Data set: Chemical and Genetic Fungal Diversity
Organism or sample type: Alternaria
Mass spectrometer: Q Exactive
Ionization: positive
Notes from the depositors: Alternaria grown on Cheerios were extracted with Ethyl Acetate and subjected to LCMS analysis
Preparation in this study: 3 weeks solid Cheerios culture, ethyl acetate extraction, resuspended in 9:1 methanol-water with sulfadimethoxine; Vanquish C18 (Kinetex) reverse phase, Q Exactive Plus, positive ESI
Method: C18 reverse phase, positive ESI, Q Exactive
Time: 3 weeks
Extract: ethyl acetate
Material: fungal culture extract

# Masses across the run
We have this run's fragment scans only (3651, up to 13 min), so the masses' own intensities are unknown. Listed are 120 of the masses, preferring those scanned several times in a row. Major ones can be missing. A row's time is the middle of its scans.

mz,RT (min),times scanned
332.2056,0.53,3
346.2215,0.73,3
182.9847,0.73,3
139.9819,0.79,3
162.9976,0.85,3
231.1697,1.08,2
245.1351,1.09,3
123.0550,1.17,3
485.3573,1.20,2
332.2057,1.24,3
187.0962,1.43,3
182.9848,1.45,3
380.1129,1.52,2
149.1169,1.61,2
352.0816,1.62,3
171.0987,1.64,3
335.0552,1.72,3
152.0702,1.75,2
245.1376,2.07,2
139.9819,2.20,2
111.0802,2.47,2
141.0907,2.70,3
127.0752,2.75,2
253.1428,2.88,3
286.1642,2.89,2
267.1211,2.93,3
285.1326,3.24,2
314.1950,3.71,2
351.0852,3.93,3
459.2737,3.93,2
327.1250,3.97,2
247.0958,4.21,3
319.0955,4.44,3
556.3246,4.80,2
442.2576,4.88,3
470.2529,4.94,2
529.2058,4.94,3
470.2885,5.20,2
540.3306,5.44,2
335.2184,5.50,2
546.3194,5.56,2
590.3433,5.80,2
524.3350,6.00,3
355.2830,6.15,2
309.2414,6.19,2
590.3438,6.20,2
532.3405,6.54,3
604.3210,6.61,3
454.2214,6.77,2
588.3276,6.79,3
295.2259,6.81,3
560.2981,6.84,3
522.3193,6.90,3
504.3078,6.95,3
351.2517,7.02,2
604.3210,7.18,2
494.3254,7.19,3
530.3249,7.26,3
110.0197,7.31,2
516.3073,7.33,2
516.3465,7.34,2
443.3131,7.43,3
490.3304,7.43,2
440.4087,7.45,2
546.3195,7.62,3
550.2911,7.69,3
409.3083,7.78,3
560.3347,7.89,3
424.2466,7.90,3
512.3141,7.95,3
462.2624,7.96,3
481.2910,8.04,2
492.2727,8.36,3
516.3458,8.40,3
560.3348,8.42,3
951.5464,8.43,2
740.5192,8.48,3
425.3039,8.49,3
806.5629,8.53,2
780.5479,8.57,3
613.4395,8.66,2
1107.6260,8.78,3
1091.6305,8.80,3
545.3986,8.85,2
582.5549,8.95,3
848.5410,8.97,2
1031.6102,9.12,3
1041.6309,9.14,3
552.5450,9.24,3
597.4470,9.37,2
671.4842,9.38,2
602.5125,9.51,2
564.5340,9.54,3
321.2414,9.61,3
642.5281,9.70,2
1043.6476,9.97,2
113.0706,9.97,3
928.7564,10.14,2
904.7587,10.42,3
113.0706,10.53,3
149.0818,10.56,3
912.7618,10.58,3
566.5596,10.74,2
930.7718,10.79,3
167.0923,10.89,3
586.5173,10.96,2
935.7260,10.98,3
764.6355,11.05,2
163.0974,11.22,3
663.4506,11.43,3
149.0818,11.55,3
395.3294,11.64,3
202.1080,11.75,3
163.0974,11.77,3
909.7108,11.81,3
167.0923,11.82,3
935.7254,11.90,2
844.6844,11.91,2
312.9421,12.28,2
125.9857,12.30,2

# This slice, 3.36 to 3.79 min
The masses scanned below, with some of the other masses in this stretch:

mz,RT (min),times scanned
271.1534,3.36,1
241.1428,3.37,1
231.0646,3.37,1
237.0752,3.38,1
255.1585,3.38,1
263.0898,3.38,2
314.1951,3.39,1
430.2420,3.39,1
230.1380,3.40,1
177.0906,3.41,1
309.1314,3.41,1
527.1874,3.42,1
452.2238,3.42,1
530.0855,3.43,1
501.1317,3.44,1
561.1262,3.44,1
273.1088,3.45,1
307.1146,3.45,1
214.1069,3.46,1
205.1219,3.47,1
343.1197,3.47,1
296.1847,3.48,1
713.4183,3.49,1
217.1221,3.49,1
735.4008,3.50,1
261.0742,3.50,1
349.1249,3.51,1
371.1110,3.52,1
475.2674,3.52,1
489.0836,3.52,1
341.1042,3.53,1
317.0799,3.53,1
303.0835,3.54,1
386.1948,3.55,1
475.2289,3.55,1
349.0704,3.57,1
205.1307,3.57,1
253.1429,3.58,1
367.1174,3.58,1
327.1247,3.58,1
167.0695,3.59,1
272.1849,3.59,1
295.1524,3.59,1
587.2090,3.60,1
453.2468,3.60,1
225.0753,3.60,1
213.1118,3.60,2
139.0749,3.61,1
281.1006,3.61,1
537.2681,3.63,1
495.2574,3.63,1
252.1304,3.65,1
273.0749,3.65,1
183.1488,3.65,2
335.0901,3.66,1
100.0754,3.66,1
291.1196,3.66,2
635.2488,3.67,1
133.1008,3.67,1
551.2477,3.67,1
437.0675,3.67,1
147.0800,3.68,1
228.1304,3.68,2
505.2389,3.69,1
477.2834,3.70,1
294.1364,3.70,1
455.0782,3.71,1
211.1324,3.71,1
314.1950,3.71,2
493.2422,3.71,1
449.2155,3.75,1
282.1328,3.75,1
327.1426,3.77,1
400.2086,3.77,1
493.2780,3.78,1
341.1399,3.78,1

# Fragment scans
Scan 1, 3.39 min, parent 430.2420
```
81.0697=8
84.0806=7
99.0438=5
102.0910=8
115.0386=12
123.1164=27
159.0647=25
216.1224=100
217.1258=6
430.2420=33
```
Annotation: [M+H]+ of C21H35NO8, probably COC(=O)CCC(=O)OCCN1C(C)(C)CC(OC(=O)CCC(=O)OC)CC1(C)C.
Chance of each structure for C21H35NO8 [M+H]+: COC(=O)CCC(=O)OCCN1C(C)(C)CC(OC(=O)CCC(=O)OC)CC1(C)C, p=78%; other, p=22%
Fragment ions: 430.2420 C21H36NO8+ precursor; 216.1224 C10H18NO4+; 159.0647 C7H11O4+ from *CCOC(=O)CCC(=O)OC; 123.1164 C9H15+; 115.0386 C5H7O3+ from *C(=O)CCC(=O)OC; 102.0910 C5H12NO+; 99.0438 C5H7O2+; 84.0806 C5H10N+ tetrahydropyridinium (piperidine type); 81.0697 C6H9+

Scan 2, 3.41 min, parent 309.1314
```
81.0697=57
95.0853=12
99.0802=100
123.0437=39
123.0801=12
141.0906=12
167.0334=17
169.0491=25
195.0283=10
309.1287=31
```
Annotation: [M+H]+ of C16H20O6; best candidate, uncertain: 11-Hydroxycurvularin, CC1CCCC(O)CC(=O)c2c(O)cc(O)cc2CC(=O)O1.
Chance of each structure for C16H20O6 [M+H]+: 11-Hydroxycurvularin, CC1CCCC(O)CC(=O)c2c(O)cc(O)cc2CC(=O)O1, p=67%; Curvulone C, CC1CCCC(CC(=O)c2c(O)cc(O)cc2CC(=O)O)O1, p=9%; Sumalactone D, CC(O)C1CCCCC(=O)c2c(O)cc(O)cc2CC(=O)O1, p=4%; other, p=20%
Fragment ions: 195.0283 C9H7O5+ loss of C7H14O; 169.0491 C8H9O4+ loss of C8H12O2; 167.0334 C8H7O4+ loss of C8H14O2; 141.0906 C8H13O2+ loss of C8H8O4; 123.0801 C8H11O+ loss of C8H10O5; 123.0437 C7H7O2+ loss of C9H14O4; 99.0802 C6H11O+; 95.0853 C7H11+; 81.0697 C6H9+

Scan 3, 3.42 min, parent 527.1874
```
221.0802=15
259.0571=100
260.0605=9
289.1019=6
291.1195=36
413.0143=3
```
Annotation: Best ion formula, uncertain: C26H32NaO10+.
Fragment ions: 291.1195 C14H20NaO5+; 259.0571 C12H12NaO5+; 221.0802 C12H13O4+

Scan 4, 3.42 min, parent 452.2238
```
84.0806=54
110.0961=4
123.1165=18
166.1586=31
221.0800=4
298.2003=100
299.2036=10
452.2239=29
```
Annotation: Elutes with scan 1, and together they fit one molecule, C21H35NO8, as [M+H]+ there and [M+Na]+ here. [M+Na]+ of C21H35NO8; best candidate, uncertain: COC(=O)CCC(=O)OCCN1C(C)(C)CC(OC(=O)CCC(=O)OC)CC1(C)C.
Chance of each structure for C21H35NO8 [M+Na]+: COC(=O)CCC(=O)OCCN1C(C)(C)CC(OC(=O)CCC(=O)OC)CC1(C)C, p=52%; other, p=48%
Fragment ions: 452.2239 C21H35NNaO8+ precursor; 298.2003 C16H28NO4+ loss of C5H7NaO4; 221.0800 C12H13O4+; 166.1586 C11H20N+; 123.1165 C9H15+; 110.0961 C7H12N+; 84.0806 C5H10N+

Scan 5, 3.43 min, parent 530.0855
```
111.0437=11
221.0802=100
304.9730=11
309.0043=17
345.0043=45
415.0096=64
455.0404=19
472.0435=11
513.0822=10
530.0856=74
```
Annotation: Best formula C18H14F3N7O9 as [M+H]+; not identified further.
Fragment ions: 530.0856 C18H15F3N7O9+ precursor; 513.0822 C18H14F3N7O8+•; 472.0435 C15H9F3N7O8+ loss of C3H6O; 111.0437 C6H7O2+

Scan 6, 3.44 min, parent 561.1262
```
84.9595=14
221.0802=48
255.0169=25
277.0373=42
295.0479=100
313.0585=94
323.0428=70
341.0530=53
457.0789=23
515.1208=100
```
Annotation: Candidate ion formulas, none certain: C29H27ClNaO8+ 0.10. Precursor loses CH2O2 to 515.1208.

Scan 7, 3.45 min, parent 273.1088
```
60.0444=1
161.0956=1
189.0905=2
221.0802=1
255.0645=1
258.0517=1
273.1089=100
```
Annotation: Best ion formula, uncertain: C14H18NaO4+. Another ion of the same compound would help confirm this.
Fragment ions: 273.1089 C14H18NaO4+ precursor; 221.0802 C12H13O4+ loss of C2H5Na; 189.0905 C12H13O2+ loss of C2H5NaO2; 161.0956 C11H13O+ loss of C3H5NaO3

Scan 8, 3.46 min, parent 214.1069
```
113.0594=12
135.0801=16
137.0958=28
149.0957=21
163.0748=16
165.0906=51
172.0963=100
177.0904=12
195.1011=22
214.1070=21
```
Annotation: Best ion formula, uncertain: C10H16NO4+.
Fragment ions: 214.1070 C10H16NO4+ precursor; 172.0963 C8H14NO3+ loss of C2H2O; 137.0958 C9H13O+ loss of CH3NO3; 135.0801 C9H11O+ loss of CH5NO3; 113.0594 C6H9O2+ loss of C4H7NO2

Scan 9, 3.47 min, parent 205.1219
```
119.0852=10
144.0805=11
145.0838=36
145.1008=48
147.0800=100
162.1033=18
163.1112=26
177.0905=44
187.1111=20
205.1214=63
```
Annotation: Composition C13H17O2+; not identified further.
Fragment ions: 205.1214 C13H17O2+ precursor; 187.1111 C13H15O+ loss of H2O; 177.0905 C11H13O2+ loss of C2H4; 163.1112 C11H15O+ loss of C2H2O; 162.1033 C11H14O+•; 147.0800 C10H11O+ loss of C3H6O; 145.1008 C11H13+ loss of C2H4O2; 119.0852 C9H11+ loss of C4H6O2

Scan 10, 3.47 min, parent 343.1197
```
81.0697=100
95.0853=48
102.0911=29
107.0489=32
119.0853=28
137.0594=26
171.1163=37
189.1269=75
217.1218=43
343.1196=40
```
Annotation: Candidate ion formulas, none certain: C19H20ClN2O2+ 0.79. Top candidate: [M+H]+ of C19H19ClN2O2. If C19H20ClN2O2+: fragment formulas: 217.1218 C14H17O2+, 189.1269 C13H17O+, 171.1163 C13H15+, 137.0594 C8H9O2+, 119.0853 C9H11+, 107.0489 C7H7O+, 102.0911 C5H12NO+, 95.0853 C7H11+, 81.0697 C6H9+.

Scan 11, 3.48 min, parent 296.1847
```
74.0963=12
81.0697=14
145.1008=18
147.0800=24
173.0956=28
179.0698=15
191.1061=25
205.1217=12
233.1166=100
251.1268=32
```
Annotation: Likely formula C16H22O4 ([M+NH4]+, ion C16H26NO4+).
Fragment ions: 251.1268 C14H19O4+ loss of C2H7N; 233.1166 C14H17O3+; 205.1217 C13H17O2+ loss of C3H9NO2; 191.1061 C12H15O2+ loss of C4H11NO2; 179.0698 C10H11O3+ loss of C6H15NO; 147.0800 C10H11O+ loss of C6H15NO3; 145.1008 C11H13+ loss of C5H13NO4; 81.0697 C6H9+

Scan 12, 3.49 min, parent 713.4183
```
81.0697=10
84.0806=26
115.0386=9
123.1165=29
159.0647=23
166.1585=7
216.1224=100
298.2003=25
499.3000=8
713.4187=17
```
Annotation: Best ion formula, uncertain: C36H61N2O12+.
Fragment ions: 713.4187 C36H61N2O12+ precursor; 499.3000 C25H43N2O8+; 298.2003 C16H28NO4+; 216.1224 C10H18NO4+; 166.1585 C11H20N+; 159.0647 C7H11O4+; 123.1165 C9H15+; 115.0386 C5H7O3+; 84.0806 C5H10N+; 81.0697 C6H9+

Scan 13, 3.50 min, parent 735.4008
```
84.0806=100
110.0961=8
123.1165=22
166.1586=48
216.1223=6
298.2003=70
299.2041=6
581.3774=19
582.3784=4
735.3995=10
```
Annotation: Small ions: 166.1586 C11H20N+, 123.1165 C9H15+, 110.0961 C7H12N+, 84.0806 C5H10N+.

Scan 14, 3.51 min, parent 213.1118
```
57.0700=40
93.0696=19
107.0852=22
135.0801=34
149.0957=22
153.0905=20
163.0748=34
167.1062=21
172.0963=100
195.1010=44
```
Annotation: Likely formula C11H16O4 ([M+H]+, ion C11H17O4+).
Fragment ions: 195.1010 C11H15O3+ loss of H2O; 167.1062 C10H15O2+ loss of CH2O2; 163.0748 C10H11O2+; 153.0905 C9H13O2+ loss of C2H4O2; 149.0957 C10H13O+ loss of CH2O2 + H2O; 135.0801 C9H11O+ loss of C2H6O3; 107.0852 C8H11+ loss of C3H6O4; 93.0696 C7H9+ loss of C4H8O4; 57.0700 C4H9+ loss of C7H8O4

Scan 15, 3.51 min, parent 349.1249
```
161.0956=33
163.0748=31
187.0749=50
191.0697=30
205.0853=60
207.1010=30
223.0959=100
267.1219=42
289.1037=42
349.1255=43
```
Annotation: Likely formula C16H22O7 ([M+Na]+, ion C16H22NaO7+).
Fragment ions: 349.1255 C16H22NaO7+ precursor; 289.1037 C14H18NaO5+ loss of C2H4O2; 267.1219 C14H19O5+ loss of C2H3NaO2; 223.0959 C12H15O4+ loss of C4H7NaO3; 207.1010 C12H15O3+ loss of C4H7NaO4; 205.0853 C12H13O3+ loss of C4H9NaO4; 191.0697 C11H11O3+ loss of C5H11NaO4; 187.0749 C12H11O2+; 163.0748 C10H11O2+ loss of C6H11NaO5; 161.0956 C11H13O+ loss of C5H9NaO6

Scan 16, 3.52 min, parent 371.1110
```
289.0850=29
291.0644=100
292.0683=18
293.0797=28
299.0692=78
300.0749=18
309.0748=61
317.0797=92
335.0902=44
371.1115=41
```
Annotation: Likely formula C20H18O7 ([M+H]+, ion C20H19O7+).
Fragment ions: 371.1115 C20H19O7+ precursor; 335.0902 C20H15O5+ loss of 2 H2O; 317.0797 C20H13O4+ loss of 3 H2O; 309.0748 C18H13O5+ loss of C2H6O2; 299.0692 C20H11O3+; 293.0797 C18H13O4+ loss of C2H6O3; 291.0644 C18H11O4+; 289.0850 C19H13O3+

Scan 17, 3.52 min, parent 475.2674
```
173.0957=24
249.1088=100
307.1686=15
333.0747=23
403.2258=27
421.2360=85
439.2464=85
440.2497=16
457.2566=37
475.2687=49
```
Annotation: Composition C27H39O7+; not identified further.
Fragment ions: 475.2687 C27H39O7+ precursor; 457.2566 C27H37O6+ loss of H2O; 439.2464 C27H35O5+ loss of 2 H2O; 421.2360 C27H33O4+ loss of 3 H2O; 403.2258 C27H31O3+; 173.0957 C12H13O+

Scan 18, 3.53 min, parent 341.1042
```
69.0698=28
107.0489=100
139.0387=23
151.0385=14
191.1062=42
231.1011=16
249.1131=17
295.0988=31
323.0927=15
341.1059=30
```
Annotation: Best ion formula, uncertain: C16H21O6S+.
Fragment ions: 341.1059 C16H21O6S+ precursor; 323.0927 C16H19O5S+ loss of H2O; 295.0988 C15H19O4S+ loss of CH2O2; 231.1011 C14H15O3+ loss of C2H6O3S; 191.1062 C12H15O2+ loss of C4H6O4S; 151.0385 C8H7O3+ loss of C8H14O3S; 139.0387 C7H7O3+; 107.0489 C7H7O+; 69.0698 C5H9+

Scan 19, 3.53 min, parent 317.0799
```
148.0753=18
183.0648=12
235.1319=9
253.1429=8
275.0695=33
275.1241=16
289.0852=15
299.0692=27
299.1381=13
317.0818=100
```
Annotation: Likely formula C20H12O4 ([M+H]+, ion C20H13O4+).

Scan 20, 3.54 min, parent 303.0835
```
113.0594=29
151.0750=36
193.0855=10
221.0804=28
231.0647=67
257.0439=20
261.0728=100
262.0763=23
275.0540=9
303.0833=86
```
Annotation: Best ion formula, uncertain: C14H16NaO6+.
Fragment ions: 303.0833 C14H16NaO6+ precursor; 261.0728 C12H14NaO5+ loss of C2H2O; 231.0647 C13H11O4+; 221.0804 C12H13O4+ loss of C2H3NaO2; 193.0855 C11H13O3+ loss of C3H3NaO3; 151.0750 C9H11O2+ loss of C5H5NaO4; 113.0594 C6H9O2+ loss of C8H7NaO4

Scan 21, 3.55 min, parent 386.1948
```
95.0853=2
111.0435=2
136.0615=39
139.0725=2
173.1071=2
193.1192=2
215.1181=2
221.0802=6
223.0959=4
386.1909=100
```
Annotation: Small ions: 136.0615 C5H6N5+, 95.0853 C7H11+.

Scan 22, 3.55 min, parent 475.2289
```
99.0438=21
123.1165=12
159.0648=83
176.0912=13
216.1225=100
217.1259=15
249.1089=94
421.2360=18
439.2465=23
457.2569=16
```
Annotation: Composition C24H36NaO8+; not identified further. Another ion of the same compound would help confirm this.
Fragment ions: 249.1089 C12H18NaO4+; 159.0648 C7H11O4+; 123.1165 C9H15+; 99.0438 C5H7O2+

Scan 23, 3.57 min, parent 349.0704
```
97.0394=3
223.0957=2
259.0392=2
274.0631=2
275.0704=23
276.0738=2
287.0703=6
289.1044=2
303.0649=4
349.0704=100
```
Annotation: Candidate ion formulas, none certain: C13H13N6O4S+ 0.35; C18H15ClN2NaO2+ 0.22. Precursor loses CH2O2 to 303.0649, C2H2O3 to 275.0704. Small ions: 97.0394 C4H5N2O+.

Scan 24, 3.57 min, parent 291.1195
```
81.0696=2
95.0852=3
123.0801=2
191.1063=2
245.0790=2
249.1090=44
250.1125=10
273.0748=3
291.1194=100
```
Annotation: Best ion formula, uncertain: C14H20NaO5+. This scan alone may not settle the call.
Fragment ions: 291.1194 C14H20NaO5+ precursor; 249.1090 C12H18NaO4+ loss of C2H2O; 191.1063 C12H15O2+ loss of C2H5NaO3; 123.0801 C8H11O+ loss of C6H9NaO4; 95.0852 C7H11+ loss of C7H9NaO5

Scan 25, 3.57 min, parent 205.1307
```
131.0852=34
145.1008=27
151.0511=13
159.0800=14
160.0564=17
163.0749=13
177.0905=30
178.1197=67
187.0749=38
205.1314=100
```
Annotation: Best ion formula, uncertain: C10H18N2NaO+. This scan alone may not settle the call.

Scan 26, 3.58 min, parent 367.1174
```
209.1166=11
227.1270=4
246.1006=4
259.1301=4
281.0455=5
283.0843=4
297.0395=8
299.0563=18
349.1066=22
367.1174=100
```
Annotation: Candidate ion formulas, none certain: C19H21ClN2NaO2+ 0.11. Precursor loses H2O to 349.1066, C5H8 to 299.0563.

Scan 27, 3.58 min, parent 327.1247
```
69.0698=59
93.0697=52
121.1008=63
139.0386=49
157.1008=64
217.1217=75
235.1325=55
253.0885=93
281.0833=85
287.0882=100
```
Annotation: Precursor loses C2H6O to 281.0833. Small ions: 157.1008 C12H13+, 139.0386 C7H7O3+, 93.0697 C7H9+, 69.0698 C5H9+.

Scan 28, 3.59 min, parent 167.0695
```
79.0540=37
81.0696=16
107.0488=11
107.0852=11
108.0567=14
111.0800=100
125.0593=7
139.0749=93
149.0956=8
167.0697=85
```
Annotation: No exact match. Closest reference: 4-Methylcatechol, Cc1ccc(O)c(O)c1 ([M+H]+ 125.0597), shifted by +42.0106 (+C2H2O). 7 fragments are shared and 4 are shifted. Formula C9H10O3, [M+H]+. Treat the relationship as a lead only.
Fragment ions: 167.0697 C9H11O3+ precursor; 139.0749 C8H11O2+ loss of CO; 125.0593 C7H9O2+ loss of C2H2O; 111.0800 C7H11O+ loss of C2O2; 107.0488 C7H7O+ loss of C2H4O2; 81.0696 C6H9+ loss of C3H2O3; 79.0540 C6H7+ loss of C3H4O3

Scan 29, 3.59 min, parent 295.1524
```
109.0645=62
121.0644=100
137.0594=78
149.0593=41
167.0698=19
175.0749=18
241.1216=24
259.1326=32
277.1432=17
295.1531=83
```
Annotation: Likely formula C16H22O5 ([M+H]+, ion C16H23O5+).
Fragment ions: 295.1531 C16H23O5+ precursor; 277.1432 C16H21O4+ loss of H2O; 259.1326 C16H19O3+ loss of 2 H2O; 241.1216 C16H17O2+ loss of 3 H2O; 175.0749 C11H11O2+ loss of C5H12O3; 167.0698 C9H11O3+ loss of C7H12O2; 149.0593 C9H9O2+ loss of C7H14O3; 137.0594 C8H9O2+ loss of C8H14O3; 121.0644 C8H9O+ loss of C8H14O4; 109.0645 C7H9O+ loss of C9H14O4

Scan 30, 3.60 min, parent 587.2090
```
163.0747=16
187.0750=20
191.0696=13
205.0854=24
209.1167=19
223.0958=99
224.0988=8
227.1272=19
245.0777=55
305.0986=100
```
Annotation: Composition C28H36NaO12+; not identified further.
Fragment ions: 305.0986 C14H18NaO6+; 245.0777 C12H14NaO4+; 227.1272 C12H19O4+; 223.0958 C12H15O4+; 209.1167 C12H17O3+; 205.0854 C12H13O3+; 191.0696 C11H11O3+; 187.0750 C12H11O2+; 163.0747 C10H11O2+

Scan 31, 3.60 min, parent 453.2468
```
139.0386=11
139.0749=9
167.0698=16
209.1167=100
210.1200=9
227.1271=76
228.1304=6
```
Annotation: Composition C24H37O8+; not identified further.
Fragment ions: 227.1271 C12H19O4+; 209.1167 C12H17O3+; 167.0698 C9H11O3+; 139.0749 C8H11O2+; 139.0386 C7H7O3+

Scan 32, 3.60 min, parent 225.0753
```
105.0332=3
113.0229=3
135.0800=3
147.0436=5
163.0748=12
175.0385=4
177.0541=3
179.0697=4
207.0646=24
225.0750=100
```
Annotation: Likely formula C11H12O5 ([M+H]+, ion C11H13O5+).
Chance of each structure for C11H12O5 [M+H]+: Multiforisin A, CC=Cc1oc(=O)c(CO)c(OC)c1C=O, p=27%; Erinaceolactone F, COc1cc2c(c(O)c1CCO)COC2=O, p=13%; other, p=60%
Fragment ions: 225.0750 C11H13O5+ precursor; 207.0646 C11H11O4+ loss of H2O; 179.0697 C10H11O3+ loss of CH2O2; 177.0541 C10H9O3+ loss of CH4O2; 175.0385 C10H7O3+; 163.0748 C10H11O2+ loss of CH2O3; 147.0436 C9H7O2+ loss of C2H6O3; 135.0800 C9H11O+ loss of C2H2O4; 113.0229 C5H5O3+ loss of C6H8O2; 105.0332 C7H5O+ loss of C4H8O4

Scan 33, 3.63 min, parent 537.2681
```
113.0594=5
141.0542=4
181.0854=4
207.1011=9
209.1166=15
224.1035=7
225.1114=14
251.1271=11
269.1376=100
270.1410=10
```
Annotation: Composition C28H41O10+; not identified further. Class: Pyrans.
Fragment ions: 269.1376 C14H21O5+; 251.1271 C14H19O4+; 225.1114 C12H17O4+; 209.1166 C12H17O3+; 207.1011 C12H15O3+; 181.0854 C10H13O3+; 141.0542 C7H9O3+; 113.0594 C6H9O2+

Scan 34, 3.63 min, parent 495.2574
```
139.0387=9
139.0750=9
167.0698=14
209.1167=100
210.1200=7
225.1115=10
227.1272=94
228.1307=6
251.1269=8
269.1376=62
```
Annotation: Candidate ion formulas, none certain: C26H39O9+ 0.80. If C26H39O9+: fragment formulas: 269.1376 C14H21O5+, 251.1269 C14H19O4+, 227.1272 C12H19O4+, 225.1115 C12H17O4+, 209.1167 C12H17O3+, 167.0698 C9H11O3+, 139.0750 C8H11O2+, 139.0387 C7H7O3+.

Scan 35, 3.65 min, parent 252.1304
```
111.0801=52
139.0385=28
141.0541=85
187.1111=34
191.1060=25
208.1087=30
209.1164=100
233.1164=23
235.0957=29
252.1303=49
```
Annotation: Likely formula C14H18O4 ([M+H]+, ion C14H19O4+). The selected precursor is its M+1 isotope peak.

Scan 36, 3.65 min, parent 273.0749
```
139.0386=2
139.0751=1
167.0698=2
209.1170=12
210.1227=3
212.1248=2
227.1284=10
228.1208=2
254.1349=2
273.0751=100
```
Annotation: Best ion formula, uncertain: C15H13O5+. This scan alone may not settle the call.

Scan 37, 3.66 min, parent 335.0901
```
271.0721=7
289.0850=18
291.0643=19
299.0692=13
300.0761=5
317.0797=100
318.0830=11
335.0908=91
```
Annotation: Likely formula C20H14O5 ([M+H]+, ion C20H15O5+).
Chance of each structure for C20H14O5 [M+H]+: O=C1C=Cc2c3c4c(c(O)ccc4c4ccc(O)c1c24)C(O)CC3O (in silico), p=13%; O=C1CC2C(=C3c4c2ccc(O)c4C(=O)CC3O)c2cccc(O)c21 (in silico), p=4%; other, p=83%
Fragment ions: 335.0908 C20H15O5+ precursor; 317.0797 C20H13O4+ loss of H2O; 299.0692 C20H11O3+ loss of 2 H2O; 291.0643 C18H11O4+ loss of C2H4O; 289.0850 C19H13O3+ loss of CH2O2

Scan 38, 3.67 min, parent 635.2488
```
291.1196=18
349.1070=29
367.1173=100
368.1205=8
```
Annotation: Candidate ion formulas, none certain: C31H40N4NaO7S+ 0.13.

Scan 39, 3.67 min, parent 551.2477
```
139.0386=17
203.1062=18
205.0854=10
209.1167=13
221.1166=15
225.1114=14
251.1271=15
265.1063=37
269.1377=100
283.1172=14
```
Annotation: Best ion formula, uncertain: C28H39O11+.
Fragment ions: 283.1172 C14H19O6+; 269.1377 C14H21O5+; 265.1063 C14H17O5+; 251.1271 C14H19O4+; 225.1114 C12H17O4+; 221.1166 C13H17O3+; 209.1167 C12H17O3+; 205.0854 C12H13O3+; 203.1062 C13H15O2+; 139.0386 C7H7O3+

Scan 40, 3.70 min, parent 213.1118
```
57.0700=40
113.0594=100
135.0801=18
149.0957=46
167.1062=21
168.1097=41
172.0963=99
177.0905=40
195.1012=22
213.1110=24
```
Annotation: Composition C11H17O4+; not identified further. This scan alone may not settle the call.
Chance of each structure for C11H16O4 [M+H]+: 3,9-Diethylidene-2,4,8,10-tetraoxaspiro(5.5)undecane, CC=C1OCC2(CO1)COC(=CC)OC2, p=16%; other, p=84%
Fragment ions: 213.1110 C11H17O4+ precursor; 195.1012 C11H15O3+ loss of H2O; 177.0905 C11H13O2+ loss of 2 H2O; 167.1062 C10H15O2+ loss of CH2O2; 149.0957 C10H13O+ loss of CH2O2 + H2O; 135.0801 C9H11O+ loss of C2H6O3; 113.0594 C6H9O2+ loss of C5H8O2; 57.0700 C4H9+ loss of C7H8O4

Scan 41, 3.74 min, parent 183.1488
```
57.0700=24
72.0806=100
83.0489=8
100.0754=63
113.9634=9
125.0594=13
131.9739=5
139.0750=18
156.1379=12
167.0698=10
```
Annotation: Composition C10H19N2O+; not identified further.
Fragment ions: 156.1379 C9H18NO+ loss of HCN; 100.0754 C5H10NO+ loss of C5H9N; 83.0489 C5H7O+ loss of C5H12N2; 72.0806 C4H10N+ loss of C6H9NO; 57.0700 C4H9+ loss of C6H10N2O

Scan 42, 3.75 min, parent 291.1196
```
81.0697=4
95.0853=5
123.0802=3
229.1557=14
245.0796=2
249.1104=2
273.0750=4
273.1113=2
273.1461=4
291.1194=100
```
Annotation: Best ion formula, uncertain: C14H20NaO5+. This scan alone may not settle the call.

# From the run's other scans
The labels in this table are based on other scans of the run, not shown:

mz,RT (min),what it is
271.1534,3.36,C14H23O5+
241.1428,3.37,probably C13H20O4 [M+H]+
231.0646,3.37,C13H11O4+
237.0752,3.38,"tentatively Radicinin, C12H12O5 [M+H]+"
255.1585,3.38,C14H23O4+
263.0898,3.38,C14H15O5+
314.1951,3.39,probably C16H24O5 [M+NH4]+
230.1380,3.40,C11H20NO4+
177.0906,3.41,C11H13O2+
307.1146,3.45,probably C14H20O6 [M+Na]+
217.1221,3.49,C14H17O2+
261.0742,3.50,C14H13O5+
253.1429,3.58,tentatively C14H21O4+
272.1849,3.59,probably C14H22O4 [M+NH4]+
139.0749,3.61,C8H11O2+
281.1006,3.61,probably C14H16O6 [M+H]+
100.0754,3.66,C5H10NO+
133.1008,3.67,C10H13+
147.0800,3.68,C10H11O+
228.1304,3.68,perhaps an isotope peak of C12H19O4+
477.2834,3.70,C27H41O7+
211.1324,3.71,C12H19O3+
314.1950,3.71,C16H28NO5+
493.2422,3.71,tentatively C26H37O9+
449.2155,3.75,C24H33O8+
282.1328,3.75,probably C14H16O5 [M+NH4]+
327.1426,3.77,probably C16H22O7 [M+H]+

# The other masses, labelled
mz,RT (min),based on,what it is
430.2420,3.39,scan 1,"likely COC(=O)CCC(=O)OCCN1C(C)(C)CC(OC(=O)CCC(=O)OC)CC1(C)C, C21H35NO8 [M+H]+, usually a lab contaminant"
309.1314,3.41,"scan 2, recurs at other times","tentatively 11-Hydroxycurvularin, C16H20O6 [M+H]+ (perhaps background, or a peak's tail)"
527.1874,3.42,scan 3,tentatively C26H32NaO10+
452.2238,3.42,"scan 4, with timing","probably [M+Na]+ of the molecule that gives 430.2420 (C21H35NO8), usually a lab contaminant"
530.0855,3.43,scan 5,probably C18H14F3N7O9 [M+H]+
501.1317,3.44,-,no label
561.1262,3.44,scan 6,no label
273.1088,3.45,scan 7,tentatively C14H18NaO4+
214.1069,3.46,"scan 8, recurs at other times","tentatively C10H16NO4+ (perhaps background, or a peak's tail)"
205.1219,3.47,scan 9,C13H17O2+
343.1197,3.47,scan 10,no label
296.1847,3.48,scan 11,probably C16H22O4 [M+NH4]+
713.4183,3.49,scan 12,tentatively C36H61N2O12+
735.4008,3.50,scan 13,no label
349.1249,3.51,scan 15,probably C16H22O7 [M+Na]+
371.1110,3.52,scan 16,probably C20H18O7 [M+H]+
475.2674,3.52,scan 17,C27H39O7+
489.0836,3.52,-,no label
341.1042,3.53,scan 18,tentatively C16H21O6S+
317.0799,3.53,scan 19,probably C20H12O4 [M+H]+
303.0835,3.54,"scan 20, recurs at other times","tentatively C14H16NaO6+ (perhaps background, or a peak's tail)"
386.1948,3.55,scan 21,no label
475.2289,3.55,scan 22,probably C24H36NaO8+
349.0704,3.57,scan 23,no label
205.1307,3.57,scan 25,tentatively C10H18N2NaO+
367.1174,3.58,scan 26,no label
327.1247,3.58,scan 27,no label
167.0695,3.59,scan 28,probably C9H10O3 [M+H]+
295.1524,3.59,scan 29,probably C16H22O5 [M+H]+
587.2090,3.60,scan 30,C28H36NaO12+
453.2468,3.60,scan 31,C24H37O8+
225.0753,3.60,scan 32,probably C11H12O5 [M+H]+
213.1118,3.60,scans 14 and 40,probably C11H16O4 [M+H]+
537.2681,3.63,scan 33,C28H41O10+
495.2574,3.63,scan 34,no label
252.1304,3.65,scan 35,perhaps an isotope peak of C14H19O4+
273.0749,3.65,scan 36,tentatively C15H13O5+
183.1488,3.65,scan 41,C10H19N2O+
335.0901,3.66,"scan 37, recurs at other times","probably C20H14O5 [M+H]+ (perhaps background, or a peak's tail)"
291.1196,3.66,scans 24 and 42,tentatively C14H20NaO5+
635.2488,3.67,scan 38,no label
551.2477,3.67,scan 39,tentatively C28H39O11+
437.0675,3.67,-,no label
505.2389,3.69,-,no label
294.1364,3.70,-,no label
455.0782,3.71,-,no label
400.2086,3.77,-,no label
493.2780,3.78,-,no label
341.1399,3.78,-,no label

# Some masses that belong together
- At 3.39 min, 2 masses probably come from one molecule, likely COC(=O)CCC(=O)OCCN1C(C)(C)CC(OC(=O)CCC(=O)OC)CC1(C)C (C21H35NO8), usually a lab contaminant: 430.2420 [M+H]+ and 452.2238 [M+Na]+.